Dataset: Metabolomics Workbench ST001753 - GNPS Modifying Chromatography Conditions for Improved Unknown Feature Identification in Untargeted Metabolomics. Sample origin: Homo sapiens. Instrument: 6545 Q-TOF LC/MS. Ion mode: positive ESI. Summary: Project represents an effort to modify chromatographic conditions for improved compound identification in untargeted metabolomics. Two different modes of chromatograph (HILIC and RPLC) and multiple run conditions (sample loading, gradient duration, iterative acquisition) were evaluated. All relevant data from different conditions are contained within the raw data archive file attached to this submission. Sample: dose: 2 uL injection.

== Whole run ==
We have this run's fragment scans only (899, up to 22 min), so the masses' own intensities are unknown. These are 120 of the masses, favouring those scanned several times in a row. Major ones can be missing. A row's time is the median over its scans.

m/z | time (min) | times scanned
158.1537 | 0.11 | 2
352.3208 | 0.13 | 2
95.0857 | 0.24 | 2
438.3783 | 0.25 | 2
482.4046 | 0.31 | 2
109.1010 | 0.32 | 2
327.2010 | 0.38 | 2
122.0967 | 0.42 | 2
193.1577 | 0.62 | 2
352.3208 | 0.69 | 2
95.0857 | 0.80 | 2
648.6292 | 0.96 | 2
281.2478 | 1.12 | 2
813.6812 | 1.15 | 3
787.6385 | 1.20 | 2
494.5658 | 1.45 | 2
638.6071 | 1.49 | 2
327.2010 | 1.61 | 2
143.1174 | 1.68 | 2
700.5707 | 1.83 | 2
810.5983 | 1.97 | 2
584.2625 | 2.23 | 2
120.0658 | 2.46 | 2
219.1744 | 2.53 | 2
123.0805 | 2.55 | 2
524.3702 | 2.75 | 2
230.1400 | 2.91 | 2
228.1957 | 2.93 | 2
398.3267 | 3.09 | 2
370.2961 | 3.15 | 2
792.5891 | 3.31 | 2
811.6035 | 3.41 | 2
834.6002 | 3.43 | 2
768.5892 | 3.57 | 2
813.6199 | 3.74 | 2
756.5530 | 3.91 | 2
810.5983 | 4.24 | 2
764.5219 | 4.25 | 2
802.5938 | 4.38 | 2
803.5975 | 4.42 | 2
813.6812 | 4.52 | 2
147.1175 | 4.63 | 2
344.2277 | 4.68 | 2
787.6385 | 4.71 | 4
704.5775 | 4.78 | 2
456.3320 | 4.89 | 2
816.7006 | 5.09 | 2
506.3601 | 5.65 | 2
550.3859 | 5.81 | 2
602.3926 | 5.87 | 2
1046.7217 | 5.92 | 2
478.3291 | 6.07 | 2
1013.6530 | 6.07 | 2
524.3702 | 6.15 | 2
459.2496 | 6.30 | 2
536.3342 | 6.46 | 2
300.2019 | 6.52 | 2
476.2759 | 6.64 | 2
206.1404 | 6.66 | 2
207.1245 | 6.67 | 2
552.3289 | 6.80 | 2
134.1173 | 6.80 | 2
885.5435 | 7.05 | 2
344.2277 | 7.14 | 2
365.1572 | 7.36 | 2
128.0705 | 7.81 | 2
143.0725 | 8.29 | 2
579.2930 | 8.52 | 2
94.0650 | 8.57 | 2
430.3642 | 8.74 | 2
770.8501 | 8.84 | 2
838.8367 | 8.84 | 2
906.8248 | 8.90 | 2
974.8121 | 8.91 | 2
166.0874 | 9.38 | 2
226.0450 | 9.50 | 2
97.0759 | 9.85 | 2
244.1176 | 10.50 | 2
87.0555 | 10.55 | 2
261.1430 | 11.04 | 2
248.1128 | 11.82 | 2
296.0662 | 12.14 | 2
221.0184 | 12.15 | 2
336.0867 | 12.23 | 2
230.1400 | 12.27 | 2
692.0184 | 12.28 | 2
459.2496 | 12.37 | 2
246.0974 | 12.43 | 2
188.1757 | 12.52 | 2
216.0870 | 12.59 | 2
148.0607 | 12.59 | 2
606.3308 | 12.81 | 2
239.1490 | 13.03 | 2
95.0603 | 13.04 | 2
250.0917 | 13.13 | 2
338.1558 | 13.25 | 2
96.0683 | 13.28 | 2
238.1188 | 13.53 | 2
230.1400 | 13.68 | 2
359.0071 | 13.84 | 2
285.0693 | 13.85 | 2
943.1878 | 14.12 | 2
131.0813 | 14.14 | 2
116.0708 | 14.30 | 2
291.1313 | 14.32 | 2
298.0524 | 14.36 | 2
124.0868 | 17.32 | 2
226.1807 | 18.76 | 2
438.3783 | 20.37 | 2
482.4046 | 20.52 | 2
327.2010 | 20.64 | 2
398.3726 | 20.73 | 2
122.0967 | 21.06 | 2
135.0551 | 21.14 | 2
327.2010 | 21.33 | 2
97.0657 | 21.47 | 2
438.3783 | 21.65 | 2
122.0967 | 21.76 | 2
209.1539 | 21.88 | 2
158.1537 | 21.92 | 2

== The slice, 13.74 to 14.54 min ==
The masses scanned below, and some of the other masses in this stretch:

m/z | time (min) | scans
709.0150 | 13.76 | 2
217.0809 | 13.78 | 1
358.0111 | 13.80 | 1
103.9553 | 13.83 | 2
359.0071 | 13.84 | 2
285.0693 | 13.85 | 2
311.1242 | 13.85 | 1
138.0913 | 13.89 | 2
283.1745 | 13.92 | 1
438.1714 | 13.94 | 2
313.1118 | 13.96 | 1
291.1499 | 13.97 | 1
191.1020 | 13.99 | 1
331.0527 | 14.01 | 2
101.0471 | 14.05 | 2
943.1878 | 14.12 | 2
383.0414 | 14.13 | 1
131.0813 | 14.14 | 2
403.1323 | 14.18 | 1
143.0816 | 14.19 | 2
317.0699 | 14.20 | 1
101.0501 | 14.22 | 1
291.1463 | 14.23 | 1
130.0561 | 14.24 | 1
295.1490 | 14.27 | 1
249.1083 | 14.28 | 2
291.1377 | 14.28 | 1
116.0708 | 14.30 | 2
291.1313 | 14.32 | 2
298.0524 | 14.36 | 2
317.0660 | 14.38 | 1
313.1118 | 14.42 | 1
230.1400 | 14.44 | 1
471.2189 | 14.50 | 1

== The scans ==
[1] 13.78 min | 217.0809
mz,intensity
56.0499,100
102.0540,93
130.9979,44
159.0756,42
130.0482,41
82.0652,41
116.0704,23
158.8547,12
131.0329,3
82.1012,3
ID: Low-mass fragments fit 116.0704 C5H10NO2+, 82.0652 C5H8N+, 56.0499 C3H6N+.

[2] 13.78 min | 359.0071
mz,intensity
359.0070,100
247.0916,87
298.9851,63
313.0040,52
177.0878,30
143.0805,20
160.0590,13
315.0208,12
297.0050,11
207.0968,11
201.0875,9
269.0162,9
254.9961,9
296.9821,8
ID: Precursor loses C2H4O2 to 298.9851.

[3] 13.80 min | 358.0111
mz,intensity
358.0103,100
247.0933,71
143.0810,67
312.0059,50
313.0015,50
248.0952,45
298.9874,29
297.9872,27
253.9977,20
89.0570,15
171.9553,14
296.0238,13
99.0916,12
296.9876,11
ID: Precursor loses CH2O2 to 312.0059. Low-mass fragments fit 143.0810 C6H11N2O2+, 99.0916 C5H11N2+.

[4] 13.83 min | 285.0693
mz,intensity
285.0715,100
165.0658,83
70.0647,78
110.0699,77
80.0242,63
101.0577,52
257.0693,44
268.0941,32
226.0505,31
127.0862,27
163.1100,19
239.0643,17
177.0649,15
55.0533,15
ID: Precursor loses CH2O2 to 239.0643. Low-mass fragments fit 127.0862 C6H11N2O+, 80.0242 C3H2N3+, 70.0647 C4H8N+. Often a marker: 70.0647 (proline immonium); isomers are possible.

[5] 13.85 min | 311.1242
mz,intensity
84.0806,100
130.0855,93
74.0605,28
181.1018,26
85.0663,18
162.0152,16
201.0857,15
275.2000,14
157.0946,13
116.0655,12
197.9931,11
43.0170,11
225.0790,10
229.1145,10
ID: Low-mass fragments fit 84.0806 C5H10N+, 74.0605 C3H8NO+. Often a marker: 84.0806 (lysine or pipecolate immonium); isomers are possible.

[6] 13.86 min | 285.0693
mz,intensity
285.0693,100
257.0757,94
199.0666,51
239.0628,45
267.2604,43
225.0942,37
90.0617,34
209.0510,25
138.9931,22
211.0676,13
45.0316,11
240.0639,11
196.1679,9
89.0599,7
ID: Precursor loses CO to 257.0757, CH2O2 to 239.0628. The ion is C9H14N2NaO7+. This ion alone may not settle the call.

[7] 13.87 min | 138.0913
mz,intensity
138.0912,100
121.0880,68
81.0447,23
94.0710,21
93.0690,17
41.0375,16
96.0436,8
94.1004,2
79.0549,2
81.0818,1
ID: Precursor loses C3H6 to 96.0436, CH3NO to 93.0690. Fragment formulas: 96.0436 C5H6NO+, 93.0690 C7H9+. Ion C8H12NO+, likely [M+H]+ of C8H11NO; structure open. (p = 0.90).
Ranked candidates:
  CC1=CC=C(C=NO)CC1 as [M+H]+: 0.34
  CC1=CCC(C=NO)=CC1 as [M+H]+: 0.15
  1-hydroxy-2,4,5-trimethylpyridin-1-ium, Cc1cc(C)[n+](O)cc1C as [M]+: 0.11
  something else: 0.40

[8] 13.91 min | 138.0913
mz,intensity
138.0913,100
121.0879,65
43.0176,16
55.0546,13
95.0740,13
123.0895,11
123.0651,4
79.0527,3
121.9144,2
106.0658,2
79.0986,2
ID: Assigned ions: 55.0546 C4H7+, 43.0176 C2H3O+. The ion is C8H12NO+. (p = 1.00).
Ranked candidates for C8H12NO [M]+:
  1-hydroxy-3,4,5-trimethylpyridin-1-ium, Cc1c[n+](O)cc(C)c1C: 0.10
  1-hydroxy-2,4,6-trimethylpyridin-1-ium, Cc1cc(C)[n+](O)c(C)c1: 0.07
  CCc1ccc(C)[n+](O)c1 (in silico): 0.05
  1-hydroxy-2,3,6-trimethylpyridin-1-ium, Cc1ccc(C)[n+](O)c1C: 0.04
  1-hydroxy-2,3,4-trimethylpyridin-1-ium, Cc1cc[n+](O)c(C)c1C: 0.04
  something else: 0.70

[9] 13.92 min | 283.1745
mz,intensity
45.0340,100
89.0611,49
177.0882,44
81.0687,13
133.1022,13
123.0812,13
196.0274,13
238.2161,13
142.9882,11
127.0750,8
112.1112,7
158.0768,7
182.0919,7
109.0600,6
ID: Ion formula probably C12H27O7+. The call may need more than this one scan.

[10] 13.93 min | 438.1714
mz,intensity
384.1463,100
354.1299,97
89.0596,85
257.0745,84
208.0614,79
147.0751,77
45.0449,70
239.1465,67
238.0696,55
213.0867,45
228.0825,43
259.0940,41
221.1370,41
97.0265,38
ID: Assigned ions: 354.1299 C15H20N3O7+, 228.0825 C5H14N3O7+, 213.0867 C9H13N2O4+, 89.0596 C4H9O2+. Ion formula probably C16H28N3O11+. (p = 0.59)

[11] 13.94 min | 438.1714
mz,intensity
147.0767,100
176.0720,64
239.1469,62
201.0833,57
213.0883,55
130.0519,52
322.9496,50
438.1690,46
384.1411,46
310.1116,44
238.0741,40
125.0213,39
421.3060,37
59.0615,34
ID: Precursor loses 3 H2O to 384.1411. Low-mass fragments fit 147.0767 C5H11N2O3+.

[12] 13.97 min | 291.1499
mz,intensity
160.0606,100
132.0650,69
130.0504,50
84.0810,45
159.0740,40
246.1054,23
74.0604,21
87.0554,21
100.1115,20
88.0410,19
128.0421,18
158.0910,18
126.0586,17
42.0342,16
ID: Low-mass fragments fit 132.0650 C5H10NO3+, 130.0504 C5H8NO3+, 87.0554 C3H7N2O+, 84.0810 C5H10N+, 74.0604 C3H8NO+. Often a marker: 84.0810 (lysine or pipecolate immonium); isomers are possible.

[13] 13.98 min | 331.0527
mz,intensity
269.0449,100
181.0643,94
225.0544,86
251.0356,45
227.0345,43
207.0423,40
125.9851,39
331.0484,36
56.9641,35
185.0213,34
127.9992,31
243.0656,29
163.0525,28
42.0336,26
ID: Low-mass fragments fit 42.0336 C2H4N+.

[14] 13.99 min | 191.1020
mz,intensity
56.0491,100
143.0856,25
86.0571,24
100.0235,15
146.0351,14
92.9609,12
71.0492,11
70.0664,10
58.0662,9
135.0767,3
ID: Fragments: 71.0492 C4H7O+, 56.0491 C3H6N+. Ion formula probably C7H15N2O4+. (p = 0.68)

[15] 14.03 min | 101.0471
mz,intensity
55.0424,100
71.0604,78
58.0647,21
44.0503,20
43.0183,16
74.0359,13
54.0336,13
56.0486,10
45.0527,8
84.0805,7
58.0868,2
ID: Precursor loses HCN to 74.0359, CH2O2 to 55.0424. Low-mass fragments fit 54.0336 C3H4N+, 43.0183 C2H3O+.

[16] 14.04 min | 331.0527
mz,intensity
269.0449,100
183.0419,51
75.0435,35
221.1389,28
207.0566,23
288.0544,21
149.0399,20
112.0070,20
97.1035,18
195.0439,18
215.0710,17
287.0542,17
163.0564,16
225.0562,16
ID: Low-mass fragments fit 75.0435 C3H7O2+.

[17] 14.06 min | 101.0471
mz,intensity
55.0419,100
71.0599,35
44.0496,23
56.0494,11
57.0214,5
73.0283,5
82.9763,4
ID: Precursor loses CH2O2 to 55.0419. Low-mass fragments fit 56.0494 C3H6N+, 44.0496 C2H6N+.

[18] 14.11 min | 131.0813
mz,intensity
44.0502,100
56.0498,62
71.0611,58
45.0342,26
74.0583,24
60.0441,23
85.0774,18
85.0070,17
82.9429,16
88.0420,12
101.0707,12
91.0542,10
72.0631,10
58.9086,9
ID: Assigned ions: 56.0498 C3H6N+, 44.0502 C2H6N+. Ion C5H11N2O2+, likely [M+H]+ of C5H10N2O2; structure open. (p = 0.93). Class: Carboxylic acids and derivatives.
Ranked candidates for C5H10N2O2 [M+H]+:
  2-imidazolidin-1-ylacetic acid, O=C(O)CN1CCNC1: 0.46
  something else: 0.54

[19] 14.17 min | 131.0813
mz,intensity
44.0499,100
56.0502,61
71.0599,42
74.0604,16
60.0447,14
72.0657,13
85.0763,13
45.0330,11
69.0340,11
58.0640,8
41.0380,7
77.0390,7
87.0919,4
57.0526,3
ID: Assigned product ions: 71.0599 C3H7N2+, 56.0502 C3H6N+, 44.0499 C2H6N+. Ion C5H11N2O2+, likely [M+H]+ of C5H10N2O2; structure open. (p = 0.95). Class: Carboxylic acids and derivatives.
Ranked candidates for C5H10N2O2 [M+H]+:
  2-imidazolidin-1-ylacetic acid, O=C(O)CN1CCNC1: 0.46
  something else: 0.54

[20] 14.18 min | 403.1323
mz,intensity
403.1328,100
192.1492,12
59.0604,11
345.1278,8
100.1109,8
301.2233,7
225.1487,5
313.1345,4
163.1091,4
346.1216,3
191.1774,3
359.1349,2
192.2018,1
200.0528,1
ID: Assigned product ions: 225.1487 C13H21O3+, 200.0528 C6H11NNaO5+, 163.1091 C9H16NaO+, 59.0604 C2H7N2+. Likely EGTA, O=C(O)CN(CCOCCOCCN(CC(=O)O)CC(=O)O)CC(=O)O (C14H24N2O10, [M+Na]+). (p = 0.71).
Ranked candidates for C14H24N2O10 [M+Na]+:
  EGTA, O=C(O)CN(CCOCCOCCN(CC(=O)O)CC(=O)O)CC(=O)O: 0.71
  something else: 0.29

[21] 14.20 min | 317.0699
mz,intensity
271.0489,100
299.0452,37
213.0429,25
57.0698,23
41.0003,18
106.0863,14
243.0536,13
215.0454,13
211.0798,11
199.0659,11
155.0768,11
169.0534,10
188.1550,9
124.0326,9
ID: Low-mass fragments fit 106.0863 C4H12NO2+, 57.0698 C4H9+.

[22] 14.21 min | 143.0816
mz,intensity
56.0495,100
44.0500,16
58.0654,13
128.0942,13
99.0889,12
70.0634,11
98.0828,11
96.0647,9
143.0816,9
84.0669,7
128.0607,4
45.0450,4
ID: Ion formula probably C6H11N2O2+. A better scan would help confirm this. (p = 0.90)

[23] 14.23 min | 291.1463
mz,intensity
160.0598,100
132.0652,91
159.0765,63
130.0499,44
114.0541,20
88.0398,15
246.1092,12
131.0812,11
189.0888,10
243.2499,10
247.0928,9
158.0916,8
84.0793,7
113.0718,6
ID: Low-mass fragments fit 159.0765 C6H11N2O3+, 132.0652 C5H10NO3+, 131.0812 C5H11N2O2+, 130.0499 C5H8NO3+, 88.0398 C3H6NO2+.

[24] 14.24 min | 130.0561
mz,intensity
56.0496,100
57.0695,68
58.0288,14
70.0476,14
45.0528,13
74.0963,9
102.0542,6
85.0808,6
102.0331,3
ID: Low-mass fragments fit 57.0695 C4H9+, 56.0496 C3H6N+.

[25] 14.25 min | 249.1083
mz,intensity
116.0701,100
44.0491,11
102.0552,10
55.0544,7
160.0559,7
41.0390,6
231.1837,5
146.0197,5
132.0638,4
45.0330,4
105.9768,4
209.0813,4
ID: Candidate ion formulas, none certain: C9H17N2O6+, score 0.55. The first would be C9H16N2O6 as [M+H]+. Under C9H17N2O6+: assigned ions: 116.0701 C5H10NO2+, 102.0552 C4H8NO2+, 55.0544 C4H7+, 44.0491 C2H6N+, 41.0390 C3H5+.

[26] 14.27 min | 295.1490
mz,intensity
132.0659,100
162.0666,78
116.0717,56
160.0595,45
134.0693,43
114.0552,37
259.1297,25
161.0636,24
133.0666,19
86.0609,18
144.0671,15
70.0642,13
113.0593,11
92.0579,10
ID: Ion formula probably C11H23N2O7+. The call may need more than this one scan. (p = 0.70)

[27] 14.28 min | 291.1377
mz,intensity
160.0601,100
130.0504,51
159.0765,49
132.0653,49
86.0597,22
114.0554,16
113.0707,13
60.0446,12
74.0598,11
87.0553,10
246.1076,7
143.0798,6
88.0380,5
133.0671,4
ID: Low-mass fragments fit 159.0765 C6H11N2O3+, 132.0653 C5H10NO3+, 130.0504 C5H8NO3+, 114.0554 C5H8NO2+, 86.0597 C4H8NO+.

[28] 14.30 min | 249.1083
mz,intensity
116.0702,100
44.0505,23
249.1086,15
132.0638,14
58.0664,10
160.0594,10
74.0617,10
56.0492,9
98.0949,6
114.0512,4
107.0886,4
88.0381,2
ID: Ion formula probably C9H17N2O6+. The call may need more than this one scan. (p = 0.71).
Ranked candidates for C9H16N2O6 [M+H]+:
  gamma-glutamylthreonine, CC(O)C(NC(=O)CCC(N)C(=O)O)C(=O)O: 0.19
  something else: 0.81

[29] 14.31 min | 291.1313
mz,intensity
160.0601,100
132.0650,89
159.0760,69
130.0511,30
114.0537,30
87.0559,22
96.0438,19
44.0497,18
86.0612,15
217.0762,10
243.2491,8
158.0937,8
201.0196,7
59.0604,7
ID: Assigned product ions: 160.0601 C6H10NO4+, 159.0760 C6H11N2O3+, 132.0650 C5H10NO3+. Tentatively NC(=O)CN(CCN(CC(=O)O)CC(=O)O)CC(N)=O or a related isomer (C10H18N4O6, [M+H]+). (p = 0.50). Class: Carboxylic acids and derivatives.
Ranked candidates for C10H18N4O6 [M+H]+:
  NC(=O)CN(CCN(CC(=O)O)CC(=O)O)CC(N)=O: 0.32
  NC(=O)CN(CCN(CC(N)=O)CC(=O)O)CC(=O)O: 0.15
  NC(=O)CN(CCN(CNC=O)CC(=O)O)COC=O: 0.04
  something else: 0.49

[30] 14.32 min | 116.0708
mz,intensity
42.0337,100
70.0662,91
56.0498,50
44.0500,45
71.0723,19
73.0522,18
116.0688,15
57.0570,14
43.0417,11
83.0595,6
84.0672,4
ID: Assigned ions: 56.0498 C3H6N+, 42.0337 C2H4N+. The ion is C5H10NO2+. (p = 1.00)

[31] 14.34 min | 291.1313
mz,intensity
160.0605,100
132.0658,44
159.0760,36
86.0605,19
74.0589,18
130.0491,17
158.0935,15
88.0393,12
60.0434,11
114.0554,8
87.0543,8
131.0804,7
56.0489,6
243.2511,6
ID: Fragment formulas: 160.0605 C6H10NO4+, 159.0760 C6H11N2O3+, 132.0658 C5H10NO3+. Tentatively NC(=O)CN(CCN(CC(=O)O)CC(=O)O)CC(N)=O or a related isomer (C10H18N4O6, [M+H]+). (p = 0.50). Class: Carboxylic acids and derivatives.
Ranked candidates for C10H18N4O6 [M+H]+:
  NC(=O)CN(CCN(CC(=O)O)CC(=O)O)CC(N)=O: 0.32
  NC(=O)CN(CCN(CC(N)=O)CC(=O)O)CC(=O)O: 0.15
  NC(=O)CN(CCN(CNC=O)CC(=O)O)COC=O: 0.04
  something else: 0.49

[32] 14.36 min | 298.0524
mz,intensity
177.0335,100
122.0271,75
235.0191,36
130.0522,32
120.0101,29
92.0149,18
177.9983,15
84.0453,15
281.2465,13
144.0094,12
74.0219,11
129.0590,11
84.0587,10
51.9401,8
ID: Assigned product ions: 177.9983 C5H8NO2S2+, 177.0335 C5H9N2O3S+, 122.0271 C3H8NO2S+, 84.0453 C4H6NO+. Tentatively Cystinylglycine, NC(CSSCC(N)C(=O)NCC(=O)O)C(=O)O or a related isomer (C8H15N3O5S2, [M+H]+). (p = 0.52) Class: Carboxylic acids and derivatives.

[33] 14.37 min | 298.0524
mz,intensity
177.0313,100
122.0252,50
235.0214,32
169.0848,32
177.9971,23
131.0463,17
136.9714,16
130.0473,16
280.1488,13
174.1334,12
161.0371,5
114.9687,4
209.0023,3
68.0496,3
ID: Assigned ions: 235.0214 C7H11N2O3S2+, 161.0371 C5H9N2O2S+. Ion formula probably C8H16N3O5S2+.

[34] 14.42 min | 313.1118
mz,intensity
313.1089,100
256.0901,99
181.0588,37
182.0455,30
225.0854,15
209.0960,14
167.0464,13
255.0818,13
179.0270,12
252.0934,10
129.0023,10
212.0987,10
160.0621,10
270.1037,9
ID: Low-mass fragments fit 160.0621 C7H6N5+.

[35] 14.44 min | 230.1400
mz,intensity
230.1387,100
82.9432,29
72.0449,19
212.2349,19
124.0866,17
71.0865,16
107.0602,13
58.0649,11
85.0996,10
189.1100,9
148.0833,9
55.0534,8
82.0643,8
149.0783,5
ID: Ion formula probably C12H16N5+. The call may need more than this one scan.

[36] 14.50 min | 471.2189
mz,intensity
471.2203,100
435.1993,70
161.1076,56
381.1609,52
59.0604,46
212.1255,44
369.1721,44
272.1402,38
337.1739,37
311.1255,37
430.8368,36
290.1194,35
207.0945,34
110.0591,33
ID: Low-mass fragments fit 161.1076 C10H13N2+, 59.0604 C2H7N2+.

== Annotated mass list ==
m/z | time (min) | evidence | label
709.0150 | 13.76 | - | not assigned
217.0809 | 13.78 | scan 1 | not assigned
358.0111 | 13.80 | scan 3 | not assigned
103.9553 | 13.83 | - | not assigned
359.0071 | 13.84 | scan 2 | not assigned
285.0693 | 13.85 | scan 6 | probably C9H14N2NaO7+
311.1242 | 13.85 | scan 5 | not assigned
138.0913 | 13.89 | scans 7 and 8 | probably C8H11NO [M+H]+
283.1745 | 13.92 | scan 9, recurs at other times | tentatively C12H27O7+ (perhaps background, or a peak's tail)
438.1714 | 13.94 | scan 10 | tentatively C16H28N3O11+
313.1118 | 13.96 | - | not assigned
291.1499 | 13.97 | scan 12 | not assigned
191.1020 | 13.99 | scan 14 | tentatively C7H15N2O4+
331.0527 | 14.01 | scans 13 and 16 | not assigned
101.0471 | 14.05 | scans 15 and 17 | not assigned
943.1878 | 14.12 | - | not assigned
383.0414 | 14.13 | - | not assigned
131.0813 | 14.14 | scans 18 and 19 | probably C5H10N2O2 [M+H]+
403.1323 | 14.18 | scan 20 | likely EGTA, C14H24N2O10 [M+Na]+, usually a lab contaminant
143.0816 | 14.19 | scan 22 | tentatively C6H11N2O2+
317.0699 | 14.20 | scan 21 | not assigned
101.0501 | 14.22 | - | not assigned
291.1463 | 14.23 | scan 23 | not assigned
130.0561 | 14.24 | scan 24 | not assigned
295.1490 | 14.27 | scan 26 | tentatively C11H23N2O7+
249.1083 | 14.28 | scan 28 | tentatively C9H17N2O6+
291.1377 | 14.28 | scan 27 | not assigned
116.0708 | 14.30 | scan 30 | C5H10NO2+
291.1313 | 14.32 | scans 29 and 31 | tentatively NC(=O)CN(CCN(CC(=O)O)CC(=O)O)CC(N)=O or an isomer, C10H18N4O6 [M+H]+
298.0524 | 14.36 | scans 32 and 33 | tentatively Cystinylglycine or an isomer, C8H15N3O5S2 [M+H]+
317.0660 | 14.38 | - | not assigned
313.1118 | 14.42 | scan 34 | not assigned
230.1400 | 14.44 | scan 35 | tentatively C12H16N5+
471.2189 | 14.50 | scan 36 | not assigned